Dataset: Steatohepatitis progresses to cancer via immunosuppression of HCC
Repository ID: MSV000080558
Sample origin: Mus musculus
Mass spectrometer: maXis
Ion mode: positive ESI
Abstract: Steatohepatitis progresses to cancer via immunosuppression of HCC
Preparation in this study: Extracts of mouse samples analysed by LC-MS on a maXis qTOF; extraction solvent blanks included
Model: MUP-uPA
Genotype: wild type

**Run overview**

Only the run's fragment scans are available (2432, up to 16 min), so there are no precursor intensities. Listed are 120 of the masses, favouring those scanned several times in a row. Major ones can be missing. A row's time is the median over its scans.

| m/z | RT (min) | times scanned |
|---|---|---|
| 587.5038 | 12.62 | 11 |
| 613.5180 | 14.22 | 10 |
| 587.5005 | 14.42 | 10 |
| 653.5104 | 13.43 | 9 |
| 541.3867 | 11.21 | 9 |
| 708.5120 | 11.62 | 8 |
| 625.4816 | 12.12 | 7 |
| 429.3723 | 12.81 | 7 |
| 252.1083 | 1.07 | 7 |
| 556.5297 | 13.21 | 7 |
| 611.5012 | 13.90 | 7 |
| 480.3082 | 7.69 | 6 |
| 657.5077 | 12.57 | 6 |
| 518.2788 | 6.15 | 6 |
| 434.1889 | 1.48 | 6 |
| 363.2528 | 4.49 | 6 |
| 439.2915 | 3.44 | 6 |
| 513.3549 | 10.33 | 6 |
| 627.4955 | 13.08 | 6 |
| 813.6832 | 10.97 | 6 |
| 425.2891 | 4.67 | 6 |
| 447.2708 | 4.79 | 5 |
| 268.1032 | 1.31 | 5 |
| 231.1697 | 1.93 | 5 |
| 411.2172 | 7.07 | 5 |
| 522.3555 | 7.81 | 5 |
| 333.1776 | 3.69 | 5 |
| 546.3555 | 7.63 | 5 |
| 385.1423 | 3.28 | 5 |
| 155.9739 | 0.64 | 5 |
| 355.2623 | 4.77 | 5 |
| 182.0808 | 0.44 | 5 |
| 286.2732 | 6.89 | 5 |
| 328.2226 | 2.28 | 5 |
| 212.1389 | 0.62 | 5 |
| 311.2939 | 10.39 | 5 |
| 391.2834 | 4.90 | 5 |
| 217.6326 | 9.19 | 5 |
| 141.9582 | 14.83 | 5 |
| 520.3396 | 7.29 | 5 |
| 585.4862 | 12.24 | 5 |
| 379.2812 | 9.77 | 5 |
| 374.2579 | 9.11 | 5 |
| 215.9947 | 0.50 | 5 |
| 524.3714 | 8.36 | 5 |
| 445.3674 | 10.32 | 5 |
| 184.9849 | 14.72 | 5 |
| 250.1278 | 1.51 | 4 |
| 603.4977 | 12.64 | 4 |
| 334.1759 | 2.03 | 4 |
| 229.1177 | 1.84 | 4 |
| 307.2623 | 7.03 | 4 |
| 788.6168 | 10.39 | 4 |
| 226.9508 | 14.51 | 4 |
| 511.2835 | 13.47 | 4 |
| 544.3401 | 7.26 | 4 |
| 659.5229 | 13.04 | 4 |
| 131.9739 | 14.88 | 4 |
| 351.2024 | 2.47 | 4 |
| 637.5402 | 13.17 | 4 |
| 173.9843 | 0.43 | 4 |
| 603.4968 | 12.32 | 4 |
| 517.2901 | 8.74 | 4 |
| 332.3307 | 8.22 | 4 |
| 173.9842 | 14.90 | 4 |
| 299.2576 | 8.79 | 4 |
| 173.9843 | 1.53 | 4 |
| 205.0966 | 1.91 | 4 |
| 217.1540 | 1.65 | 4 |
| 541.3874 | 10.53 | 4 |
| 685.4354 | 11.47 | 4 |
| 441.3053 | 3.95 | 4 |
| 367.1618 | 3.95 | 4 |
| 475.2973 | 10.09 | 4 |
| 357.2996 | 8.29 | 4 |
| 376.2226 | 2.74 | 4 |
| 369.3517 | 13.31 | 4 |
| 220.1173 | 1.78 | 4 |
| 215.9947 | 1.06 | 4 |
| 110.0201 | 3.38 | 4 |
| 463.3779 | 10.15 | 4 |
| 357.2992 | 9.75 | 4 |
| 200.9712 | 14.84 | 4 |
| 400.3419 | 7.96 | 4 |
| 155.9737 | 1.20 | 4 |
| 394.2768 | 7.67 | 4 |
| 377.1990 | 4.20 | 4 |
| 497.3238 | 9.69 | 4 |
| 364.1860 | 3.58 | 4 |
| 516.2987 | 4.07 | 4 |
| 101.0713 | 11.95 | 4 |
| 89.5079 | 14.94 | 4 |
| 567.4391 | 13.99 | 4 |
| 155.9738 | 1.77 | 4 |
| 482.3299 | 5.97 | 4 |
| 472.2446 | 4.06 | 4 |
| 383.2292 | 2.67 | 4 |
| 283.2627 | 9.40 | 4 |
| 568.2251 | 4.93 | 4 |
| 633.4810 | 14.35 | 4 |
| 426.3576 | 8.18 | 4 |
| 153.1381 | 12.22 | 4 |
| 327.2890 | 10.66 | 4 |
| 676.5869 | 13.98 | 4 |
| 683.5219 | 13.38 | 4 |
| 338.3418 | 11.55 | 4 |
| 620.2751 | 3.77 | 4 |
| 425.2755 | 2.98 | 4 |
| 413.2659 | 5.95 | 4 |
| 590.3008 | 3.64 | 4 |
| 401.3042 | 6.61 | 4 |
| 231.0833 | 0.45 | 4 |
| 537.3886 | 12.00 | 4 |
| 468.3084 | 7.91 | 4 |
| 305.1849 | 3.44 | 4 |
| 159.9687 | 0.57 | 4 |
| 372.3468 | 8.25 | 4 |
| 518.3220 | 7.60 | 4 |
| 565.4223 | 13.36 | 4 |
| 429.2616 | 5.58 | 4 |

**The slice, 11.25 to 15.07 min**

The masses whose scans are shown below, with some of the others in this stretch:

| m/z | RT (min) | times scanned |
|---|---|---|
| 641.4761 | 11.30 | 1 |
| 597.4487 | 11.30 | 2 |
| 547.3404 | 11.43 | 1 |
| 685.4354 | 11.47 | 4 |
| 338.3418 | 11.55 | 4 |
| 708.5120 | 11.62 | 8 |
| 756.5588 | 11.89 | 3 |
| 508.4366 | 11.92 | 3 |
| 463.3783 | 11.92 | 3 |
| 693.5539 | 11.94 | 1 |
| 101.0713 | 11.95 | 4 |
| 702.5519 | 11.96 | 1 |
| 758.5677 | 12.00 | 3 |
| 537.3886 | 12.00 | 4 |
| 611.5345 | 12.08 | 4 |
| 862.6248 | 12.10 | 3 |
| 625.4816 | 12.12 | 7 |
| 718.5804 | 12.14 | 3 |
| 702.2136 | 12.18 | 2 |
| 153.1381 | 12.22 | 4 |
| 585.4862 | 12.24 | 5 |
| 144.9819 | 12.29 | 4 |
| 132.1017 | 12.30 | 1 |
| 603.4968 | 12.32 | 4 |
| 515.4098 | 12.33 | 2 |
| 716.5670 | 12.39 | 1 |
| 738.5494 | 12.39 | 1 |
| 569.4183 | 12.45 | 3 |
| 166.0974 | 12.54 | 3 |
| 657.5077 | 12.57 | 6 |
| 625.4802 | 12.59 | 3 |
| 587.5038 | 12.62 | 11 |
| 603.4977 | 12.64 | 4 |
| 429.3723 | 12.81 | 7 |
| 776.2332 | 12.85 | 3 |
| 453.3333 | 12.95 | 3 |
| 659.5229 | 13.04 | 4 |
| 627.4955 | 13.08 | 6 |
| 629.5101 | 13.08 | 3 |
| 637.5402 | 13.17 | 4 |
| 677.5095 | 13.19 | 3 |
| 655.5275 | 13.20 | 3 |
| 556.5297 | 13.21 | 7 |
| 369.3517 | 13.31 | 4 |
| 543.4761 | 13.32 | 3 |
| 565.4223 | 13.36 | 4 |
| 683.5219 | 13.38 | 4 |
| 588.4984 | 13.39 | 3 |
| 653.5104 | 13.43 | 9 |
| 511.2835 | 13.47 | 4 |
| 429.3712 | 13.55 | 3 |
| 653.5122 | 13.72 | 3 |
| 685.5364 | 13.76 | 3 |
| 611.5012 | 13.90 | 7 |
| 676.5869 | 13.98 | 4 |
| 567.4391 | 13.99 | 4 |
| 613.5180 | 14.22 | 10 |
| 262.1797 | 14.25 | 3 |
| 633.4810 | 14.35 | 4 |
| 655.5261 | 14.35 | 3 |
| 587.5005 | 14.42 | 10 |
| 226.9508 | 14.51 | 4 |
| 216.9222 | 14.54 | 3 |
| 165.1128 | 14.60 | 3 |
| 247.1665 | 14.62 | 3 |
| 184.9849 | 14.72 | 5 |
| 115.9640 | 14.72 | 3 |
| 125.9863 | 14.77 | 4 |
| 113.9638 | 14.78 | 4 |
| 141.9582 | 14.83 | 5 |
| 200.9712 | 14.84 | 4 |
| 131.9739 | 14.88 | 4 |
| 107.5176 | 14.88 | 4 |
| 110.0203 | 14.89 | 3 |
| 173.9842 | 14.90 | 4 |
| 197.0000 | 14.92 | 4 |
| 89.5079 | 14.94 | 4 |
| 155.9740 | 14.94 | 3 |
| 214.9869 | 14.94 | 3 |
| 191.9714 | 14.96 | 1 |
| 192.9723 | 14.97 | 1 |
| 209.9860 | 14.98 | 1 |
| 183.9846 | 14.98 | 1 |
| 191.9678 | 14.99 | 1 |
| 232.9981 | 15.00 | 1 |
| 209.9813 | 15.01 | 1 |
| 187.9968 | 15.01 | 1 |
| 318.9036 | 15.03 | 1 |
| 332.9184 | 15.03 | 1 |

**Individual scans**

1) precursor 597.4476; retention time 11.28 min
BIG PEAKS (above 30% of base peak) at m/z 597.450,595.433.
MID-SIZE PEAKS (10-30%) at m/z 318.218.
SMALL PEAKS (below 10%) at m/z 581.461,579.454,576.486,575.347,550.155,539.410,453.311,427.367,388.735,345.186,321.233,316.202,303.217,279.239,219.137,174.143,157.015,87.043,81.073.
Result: Best ion formula, uncertain: C36H62NaO5+. This ion alone may not settle the call.

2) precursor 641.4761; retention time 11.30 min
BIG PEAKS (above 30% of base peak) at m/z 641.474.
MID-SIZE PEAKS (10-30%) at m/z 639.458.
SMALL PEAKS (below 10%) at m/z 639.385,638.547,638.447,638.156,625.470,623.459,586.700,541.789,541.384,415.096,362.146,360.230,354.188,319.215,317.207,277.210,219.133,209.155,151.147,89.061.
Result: Best ion formula, uncertain: C40H65O6+. This scan alone may not settle the call.

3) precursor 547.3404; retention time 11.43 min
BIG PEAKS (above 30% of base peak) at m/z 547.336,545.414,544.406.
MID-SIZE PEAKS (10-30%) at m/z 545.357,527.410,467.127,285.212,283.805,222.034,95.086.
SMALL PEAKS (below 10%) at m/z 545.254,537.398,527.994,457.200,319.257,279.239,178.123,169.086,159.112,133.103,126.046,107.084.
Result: Fragments with one fitting formula: 95.086 C7H11+. Formula: undetermined. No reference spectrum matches.

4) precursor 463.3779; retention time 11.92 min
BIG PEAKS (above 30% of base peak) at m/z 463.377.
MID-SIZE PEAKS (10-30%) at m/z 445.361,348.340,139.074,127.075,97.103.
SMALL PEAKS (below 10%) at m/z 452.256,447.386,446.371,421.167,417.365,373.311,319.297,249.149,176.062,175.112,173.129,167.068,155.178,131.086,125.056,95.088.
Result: Best ion formula, uncertain: C29H51O4+.

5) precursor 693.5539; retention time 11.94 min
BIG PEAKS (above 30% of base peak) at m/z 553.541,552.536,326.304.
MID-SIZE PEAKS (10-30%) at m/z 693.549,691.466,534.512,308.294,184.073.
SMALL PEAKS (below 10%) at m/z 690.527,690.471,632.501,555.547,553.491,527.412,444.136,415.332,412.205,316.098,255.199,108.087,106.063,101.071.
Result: Composition C37H78N2O7P+; not identified further. This scan alone may not settle the call. Confidence 0.96.
Peak formulas, by exact mass: 101.071 C4H9N2O+ | 184.073 C5H15NO4P+ | 308.294 C20H38NO+ | 326.304 C20H40NO2+ | 415.332 C24H48O3P+ | 552.536 C35H70NO3+ | 553.491 C33H65N2O4+ | 632.501 C35H71NO6P+ (loss of C2H7NO) | 693.549 precursor

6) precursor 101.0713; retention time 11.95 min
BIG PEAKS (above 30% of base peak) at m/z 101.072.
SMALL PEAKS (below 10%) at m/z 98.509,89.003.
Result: Best ion formula, uncertain: C4H9N2O+. This scan alone may not settle the call.

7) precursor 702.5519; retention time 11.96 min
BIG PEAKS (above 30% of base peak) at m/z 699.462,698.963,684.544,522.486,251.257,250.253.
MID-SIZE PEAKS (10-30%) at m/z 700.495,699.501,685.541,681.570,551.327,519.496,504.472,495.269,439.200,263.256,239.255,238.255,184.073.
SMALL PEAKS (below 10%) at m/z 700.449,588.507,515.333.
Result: Likely the lipid HexCer 33:1;O3 (C39H75NO9, [M+H]+).

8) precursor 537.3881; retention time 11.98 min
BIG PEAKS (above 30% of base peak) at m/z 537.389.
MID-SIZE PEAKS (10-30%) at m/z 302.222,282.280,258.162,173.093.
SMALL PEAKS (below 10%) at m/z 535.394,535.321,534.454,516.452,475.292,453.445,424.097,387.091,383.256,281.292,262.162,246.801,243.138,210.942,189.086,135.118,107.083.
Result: Best ion formula, uncertain: C33H54NaO4+. This ion alone may not settle the call.

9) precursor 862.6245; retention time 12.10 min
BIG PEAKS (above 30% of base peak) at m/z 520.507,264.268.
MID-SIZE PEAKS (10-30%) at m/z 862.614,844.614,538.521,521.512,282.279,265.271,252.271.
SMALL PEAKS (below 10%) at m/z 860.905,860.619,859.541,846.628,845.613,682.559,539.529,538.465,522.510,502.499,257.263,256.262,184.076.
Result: C46H87NO13, [M+H]+: Hex2Cer 18:1;O2/16:0 or an isomer (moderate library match).
Peak formulas, by exact mass: 264.268 C18H34N+ | 282.279 C18H36NO+ | 502.499 C34H64NO+ | 520.507 C34H66NO2+ | 538.521 C34H68NO3+ | 682.559 C40H76NO7+ | 844.614 C46H86NO12+ (loss of H2O)

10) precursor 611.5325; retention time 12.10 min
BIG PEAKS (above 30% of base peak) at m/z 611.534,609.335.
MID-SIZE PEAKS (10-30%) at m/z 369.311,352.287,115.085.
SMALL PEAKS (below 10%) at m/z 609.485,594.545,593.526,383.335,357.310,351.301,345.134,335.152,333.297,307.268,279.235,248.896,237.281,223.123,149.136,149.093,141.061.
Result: Best ion formula, uncertain: C36H71N2O5+. This scan alone may not settle the call.

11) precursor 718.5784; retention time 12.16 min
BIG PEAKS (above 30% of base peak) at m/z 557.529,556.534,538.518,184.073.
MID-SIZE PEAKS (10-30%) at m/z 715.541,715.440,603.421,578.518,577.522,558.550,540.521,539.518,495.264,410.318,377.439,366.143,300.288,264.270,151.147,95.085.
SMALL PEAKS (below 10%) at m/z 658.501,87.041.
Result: Precursor loses C6H12O6 to 538.518. Fragments with one fitting formula: 95.085 C7H11+. Formula: undetermined. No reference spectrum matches.

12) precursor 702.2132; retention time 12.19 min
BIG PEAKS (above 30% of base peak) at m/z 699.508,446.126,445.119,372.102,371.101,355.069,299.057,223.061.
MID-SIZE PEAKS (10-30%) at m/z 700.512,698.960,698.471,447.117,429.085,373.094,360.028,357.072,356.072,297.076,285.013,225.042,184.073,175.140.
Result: Likely siloxane background ion. Confidence 0.95.

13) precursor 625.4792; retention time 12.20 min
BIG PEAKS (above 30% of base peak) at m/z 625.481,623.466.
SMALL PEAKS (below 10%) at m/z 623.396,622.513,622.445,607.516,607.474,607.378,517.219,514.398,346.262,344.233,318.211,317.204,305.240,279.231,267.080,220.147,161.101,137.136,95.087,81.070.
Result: Best ion formula, uncertain: C38H66NaO5+. This ion alone may not settle the call.

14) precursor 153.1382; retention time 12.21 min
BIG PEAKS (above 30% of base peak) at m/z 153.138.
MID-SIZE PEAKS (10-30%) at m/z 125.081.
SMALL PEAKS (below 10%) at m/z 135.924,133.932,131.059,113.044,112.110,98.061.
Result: Composition C9H17N2+; not identified further. This scan alone may not settle the call.

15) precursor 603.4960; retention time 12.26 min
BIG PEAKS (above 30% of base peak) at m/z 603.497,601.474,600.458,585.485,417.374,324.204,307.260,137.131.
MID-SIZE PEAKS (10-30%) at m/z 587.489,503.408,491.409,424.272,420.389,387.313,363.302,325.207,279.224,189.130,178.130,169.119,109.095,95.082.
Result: Best ion formula, uncertain: C38H67O5+.

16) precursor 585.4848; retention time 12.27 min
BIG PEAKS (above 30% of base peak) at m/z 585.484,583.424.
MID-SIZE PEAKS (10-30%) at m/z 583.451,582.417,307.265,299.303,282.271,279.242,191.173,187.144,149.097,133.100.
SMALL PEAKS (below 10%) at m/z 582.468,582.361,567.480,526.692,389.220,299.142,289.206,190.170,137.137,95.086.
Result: Best ion formula, uncertain: C38H65O4+. This scan alone may not settle the call.

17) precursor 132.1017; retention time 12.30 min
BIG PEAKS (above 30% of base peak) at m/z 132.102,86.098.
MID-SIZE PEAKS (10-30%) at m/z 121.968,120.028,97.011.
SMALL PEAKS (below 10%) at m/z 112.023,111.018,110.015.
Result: Composition C6H14NO2+; not identified further.

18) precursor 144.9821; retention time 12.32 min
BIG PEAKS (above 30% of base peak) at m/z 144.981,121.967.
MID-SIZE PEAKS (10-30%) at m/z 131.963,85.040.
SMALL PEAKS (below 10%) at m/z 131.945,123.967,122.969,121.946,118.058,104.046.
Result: Likely inorganic or metal-containing ion. Confidence 0.80.

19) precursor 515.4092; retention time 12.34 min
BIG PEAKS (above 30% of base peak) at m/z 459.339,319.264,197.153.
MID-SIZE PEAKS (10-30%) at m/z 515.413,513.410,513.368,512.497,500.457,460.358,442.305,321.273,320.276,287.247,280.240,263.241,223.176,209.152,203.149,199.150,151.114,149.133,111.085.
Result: Composition C33H55O4+; not identified further.

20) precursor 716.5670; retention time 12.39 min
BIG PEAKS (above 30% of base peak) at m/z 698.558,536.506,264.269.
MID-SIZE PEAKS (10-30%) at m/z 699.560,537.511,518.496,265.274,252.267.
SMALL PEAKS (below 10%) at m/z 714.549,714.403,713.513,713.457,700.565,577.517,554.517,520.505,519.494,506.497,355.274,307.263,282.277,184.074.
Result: Tentative: HexCer 34:1;O3 (C40H77NO9, [M+H]+). Sum composition; the individual chains are not resolved.
Peak formulas, by exact mass: 264.269 C18H34N+ | 518.496 C34H64NO2+ | 536.506 C34H66NO3+

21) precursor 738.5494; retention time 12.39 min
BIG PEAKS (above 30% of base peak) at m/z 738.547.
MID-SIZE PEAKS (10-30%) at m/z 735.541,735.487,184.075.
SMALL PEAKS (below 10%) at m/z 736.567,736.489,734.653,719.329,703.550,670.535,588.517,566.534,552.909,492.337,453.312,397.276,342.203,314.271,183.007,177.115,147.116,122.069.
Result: Elutes with scan 20, and the two masses fit one molecule, C40H77NO9, as [M+H]+ there and [M+Na]+ here. From this scan alone: Fragments with one fitting formula: 147.116 C11H15+. Formula: undetermined. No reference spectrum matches.

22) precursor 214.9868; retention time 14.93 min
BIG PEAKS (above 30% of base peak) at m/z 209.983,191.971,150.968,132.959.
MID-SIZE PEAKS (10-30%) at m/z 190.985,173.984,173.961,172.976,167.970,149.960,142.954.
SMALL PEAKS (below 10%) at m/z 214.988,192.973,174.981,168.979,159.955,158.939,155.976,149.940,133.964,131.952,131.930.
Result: Likely inorganic or metal-containing ion. Confidence 0.80.

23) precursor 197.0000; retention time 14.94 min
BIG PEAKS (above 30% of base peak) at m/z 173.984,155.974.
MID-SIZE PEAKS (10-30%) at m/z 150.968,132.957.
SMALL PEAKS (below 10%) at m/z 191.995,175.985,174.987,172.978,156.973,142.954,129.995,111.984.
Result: Likely inorganic or metal-containing ion. Confidence 0.80.

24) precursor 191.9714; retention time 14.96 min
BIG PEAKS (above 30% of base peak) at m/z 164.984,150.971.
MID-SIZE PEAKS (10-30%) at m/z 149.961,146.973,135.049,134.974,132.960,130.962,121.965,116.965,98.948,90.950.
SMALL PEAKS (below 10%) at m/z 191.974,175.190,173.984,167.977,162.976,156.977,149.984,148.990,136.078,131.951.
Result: Likely inorganic or metal-containing ion. Confidence 0.65.

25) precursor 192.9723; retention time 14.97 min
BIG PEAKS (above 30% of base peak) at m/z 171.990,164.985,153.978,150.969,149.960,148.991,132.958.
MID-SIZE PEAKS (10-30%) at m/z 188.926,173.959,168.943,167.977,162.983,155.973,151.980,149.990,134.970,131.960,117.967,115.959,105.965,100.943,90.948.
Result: Likely inorganic or metal-containing ion. Confidence 0.65.

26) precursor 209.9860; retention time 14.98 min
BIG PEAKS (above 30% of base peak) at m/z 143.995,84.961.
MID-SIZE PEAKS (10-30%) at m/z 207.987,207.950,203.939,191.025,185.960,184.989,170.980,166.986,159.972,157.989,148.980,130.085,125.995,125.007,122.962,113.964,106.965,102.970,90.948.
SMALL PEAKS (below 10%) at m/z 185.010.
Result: Likely inorganic or metal-containing ion. Confidence 0.65.

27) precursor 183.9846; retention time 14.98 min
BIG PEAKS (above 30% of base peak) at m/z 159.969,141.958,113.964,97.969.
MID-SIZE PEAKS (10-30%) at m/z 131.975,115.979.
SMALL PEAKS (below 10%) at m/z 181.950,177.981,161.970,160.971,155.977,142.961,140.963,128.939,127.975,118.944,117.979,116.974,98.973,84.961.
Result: Likely inorganic or metal-containing ion. Confidence 0.80.

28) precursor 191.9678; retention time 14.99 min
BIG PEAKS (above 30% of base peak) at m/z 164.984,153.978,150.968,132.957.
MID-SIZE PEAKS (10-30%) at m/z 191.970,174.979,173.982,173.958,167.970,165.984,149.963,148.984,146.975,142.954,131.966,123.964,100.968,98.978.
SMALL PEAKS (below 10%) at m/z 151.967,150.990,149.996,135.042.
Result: Likely inorganic or metal-containing ion. Confidence 0.65.

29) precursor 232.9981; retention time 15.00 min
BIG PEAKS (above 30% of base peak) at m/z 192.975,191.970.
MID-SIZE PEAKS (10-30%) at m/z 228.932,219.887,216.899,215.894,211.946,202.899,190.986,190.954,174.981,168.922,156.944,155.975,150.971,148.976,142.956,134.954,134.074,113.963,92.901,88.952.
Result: Likely inorganic or metal-containing ion. Confidence 0.65.

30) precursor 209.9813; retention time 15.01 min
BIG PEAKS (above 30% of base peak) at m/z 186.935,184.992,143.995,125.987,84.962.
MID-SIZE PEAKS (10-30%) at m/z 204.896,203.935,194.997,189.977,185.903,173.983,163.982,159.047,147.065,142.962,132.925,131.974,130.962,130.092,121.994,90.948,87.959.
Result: Likely inorganic or metal-containing ion. Confidence 0.65.

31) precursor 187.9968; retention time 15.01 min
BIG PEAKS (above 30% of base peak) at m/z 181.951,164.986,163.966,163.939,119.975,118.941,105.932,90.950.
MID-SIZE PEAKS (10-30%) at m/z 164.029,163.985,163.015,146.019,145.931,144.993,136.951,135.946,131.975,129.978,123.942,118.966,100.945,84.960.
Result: Likely inorganic or metal-containing ion. Confidence 0.65.

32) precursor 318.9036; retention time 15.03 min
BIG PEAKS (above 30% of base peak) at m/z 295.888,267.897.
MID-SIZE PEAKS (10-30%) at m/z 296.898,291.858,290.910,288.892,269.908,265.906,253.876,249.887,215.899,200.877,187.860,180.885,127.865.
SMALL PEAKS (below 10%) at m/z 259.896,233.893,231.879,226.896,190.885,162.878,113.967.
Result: Likely inorganic or metal-containing ion. Confidence 0.65.

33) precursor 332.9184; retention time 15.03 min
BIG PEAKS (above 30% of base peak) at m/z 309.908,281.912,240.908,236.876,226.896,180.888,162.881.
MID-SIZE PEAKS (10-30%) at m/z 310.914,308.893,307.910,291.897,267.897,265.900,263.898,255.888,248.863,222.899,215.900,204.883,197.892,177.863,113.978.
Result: Likely inorganic or metal-containing ion. Confidence 0.65.

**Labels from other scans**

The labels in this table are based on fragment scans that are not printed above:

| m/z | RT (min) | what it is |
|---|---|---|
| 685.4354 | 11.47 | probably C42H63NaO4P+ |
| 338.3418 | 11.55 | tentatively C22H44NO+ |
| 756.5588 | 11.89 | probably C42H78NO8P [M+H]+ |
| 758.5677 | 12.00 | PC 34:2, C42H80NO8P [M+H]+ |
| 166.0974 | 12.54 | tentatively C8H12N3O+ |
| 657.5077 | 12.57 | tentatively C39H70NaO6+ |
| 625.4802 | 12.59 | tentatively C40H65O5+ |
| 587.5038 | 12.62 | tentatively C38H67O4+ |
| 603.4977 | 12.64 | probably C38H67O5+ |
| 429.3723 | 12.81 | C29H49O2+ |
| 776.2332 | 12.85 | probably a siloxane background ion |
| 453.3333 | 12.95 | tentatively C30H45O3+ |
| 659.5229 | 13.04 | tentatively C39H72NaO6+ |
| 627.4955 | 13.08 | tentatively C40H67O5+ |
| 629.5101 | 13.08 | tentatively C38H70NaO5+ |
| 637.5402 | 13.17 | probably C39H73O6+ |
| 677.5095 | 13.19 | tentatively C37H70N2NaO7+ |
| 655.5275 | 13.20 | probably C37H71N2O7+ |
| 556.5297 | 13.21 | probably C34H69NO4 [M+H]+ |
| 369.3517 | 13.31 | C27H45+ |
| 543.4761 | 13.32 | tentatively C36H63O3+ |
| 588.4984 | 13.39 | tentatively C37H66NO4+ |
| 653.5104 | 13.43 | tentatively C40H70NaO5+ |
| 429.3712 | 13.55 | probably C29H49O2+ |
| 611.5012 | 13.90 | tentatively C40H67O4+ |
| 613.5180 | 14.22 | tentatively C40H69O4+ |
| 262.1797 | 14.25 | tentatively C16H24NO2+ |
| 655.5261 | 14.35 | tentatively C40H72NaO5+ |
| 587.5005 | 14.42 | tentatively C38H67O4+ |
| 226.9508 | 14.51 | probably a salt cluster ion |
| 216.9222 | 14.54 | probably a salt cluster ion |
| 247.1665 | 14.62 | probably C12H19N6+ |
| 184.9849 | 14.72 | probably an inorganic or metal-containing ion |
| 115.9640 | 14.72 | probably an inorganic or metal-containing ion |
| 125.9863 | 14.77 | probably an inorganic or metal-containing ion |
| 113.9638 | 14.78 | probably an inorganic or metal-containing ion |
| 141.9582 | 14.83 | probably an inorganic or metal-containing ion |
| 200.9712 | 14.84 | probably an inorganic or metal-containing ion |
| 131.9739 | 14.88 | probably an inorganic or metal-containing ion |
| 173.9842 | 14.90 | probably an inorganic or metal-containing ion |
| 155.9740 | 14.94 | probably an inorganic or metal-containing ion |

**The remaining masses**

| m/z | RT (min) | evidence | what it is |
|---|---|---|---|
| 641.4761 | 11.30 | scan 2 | tentatively C40H65O6+ |
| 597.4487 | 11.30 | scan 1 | tentatively C36H62NaO5+ |
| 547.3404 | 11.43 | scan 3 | not assigned |
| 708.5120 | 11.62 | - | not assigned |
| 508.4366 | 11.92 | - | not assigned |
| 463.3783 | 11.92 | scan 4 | tentatively C29H51O4+ |
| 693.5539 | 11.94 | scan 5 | probably C37H78N2O7P+ |
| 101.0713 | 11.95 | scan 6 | tentatively C4H9N2O+ |
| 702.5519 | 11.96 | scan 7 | likely HexCer 33:1;O3, C39H75NO9 [M+H]+ |
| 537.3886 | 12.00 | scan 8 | tentatively C33H54NaO4+ |
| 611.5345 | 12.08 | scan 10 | tentatively C36H71N2O5+ |
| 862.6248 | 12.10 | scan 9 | tentatively Hex2Cer 18:1;O2/16:0 or an isomer, C46H87NO13 [M+H]+ |
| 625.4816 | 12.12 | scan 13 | tentatively C38H66NaO5+ |
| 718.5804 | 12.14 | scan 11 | not assigned |
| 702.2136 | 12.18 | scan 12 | probably a siloxane background ion |
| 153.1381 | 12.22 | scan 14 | probably C9H17N2+ |
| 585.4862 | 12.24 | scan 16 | tentatively C38H65O4+ |
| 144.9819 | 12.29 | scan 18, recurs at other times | probably an inorganic or metal-containing ion (perhaps background, or a peak's tail) |
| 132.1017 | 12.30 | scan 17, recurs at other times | probably C6H14NO2+ (perhaps background, or a peak's tail) |
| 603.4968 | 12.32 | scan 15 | tentatively C38H67O5+ |
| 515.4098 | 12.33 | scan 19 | probably C33H55O4+ |
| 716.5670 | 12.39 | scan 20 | tentatively HexCer 34:1;O3 or an isomer, C40H77NO9 [M+H]+ |
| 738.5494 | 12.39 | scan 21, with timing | probably [M+Na]+ of the molecule that gives 716.5670 (tentatively HexCer 34:1;O3 or an isomer) |
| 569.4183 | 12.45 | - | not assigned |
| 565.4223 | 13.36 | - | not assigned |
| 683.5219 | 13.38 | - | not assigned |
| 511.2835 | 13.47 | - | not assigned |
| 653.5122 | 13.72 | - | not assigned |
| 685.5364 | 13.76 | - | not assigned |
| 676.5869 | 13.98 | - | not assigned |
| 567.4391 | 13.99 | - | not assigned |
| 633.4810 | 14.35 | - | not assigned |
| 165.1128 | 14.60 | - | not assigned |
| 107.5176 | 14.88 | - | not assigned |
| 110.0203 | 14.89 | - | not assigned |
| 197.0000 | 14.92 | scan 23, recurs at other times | probably an inorganic or metal-containing ion (perhaps background, or a peak's tail) |
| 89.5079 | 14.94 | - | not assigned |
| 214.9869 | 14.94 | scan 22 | probably an inorganic or metal-containing ion |
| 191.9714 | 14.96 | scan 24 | probably an inorganic or metal-containing ion |
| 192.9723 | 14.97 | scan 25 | probably an inorganic or metal-containing ion |
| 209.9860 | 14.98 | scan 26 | probably an inorganic or metal-containing ion |
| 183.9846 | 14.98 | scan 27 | probably an inorganic or metal-containing ion |
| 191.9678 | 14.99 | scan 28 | probably an inorganic or metal-containing ion |
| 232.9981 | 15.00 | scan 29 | probably an inorganic or metal-containing ion |
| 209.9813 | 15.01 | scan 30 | probably an inorganic or metal-containing ion |
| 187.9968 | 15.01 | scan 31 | probably an inorganic or metal-containing ion |
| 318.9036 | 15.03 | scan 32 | probably an inorganic or metal-containing ion |
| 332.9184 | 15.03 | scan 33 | probably an inorganic or metal-containing ion |

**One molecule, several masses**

- At 12.39 min, 2 masses probably come from one molecule, tentatively HexCer 34:1;O3 or an isomer (C40H77NO9): 716.5670 [M+H]+ and 738.5494 [M+Na]+.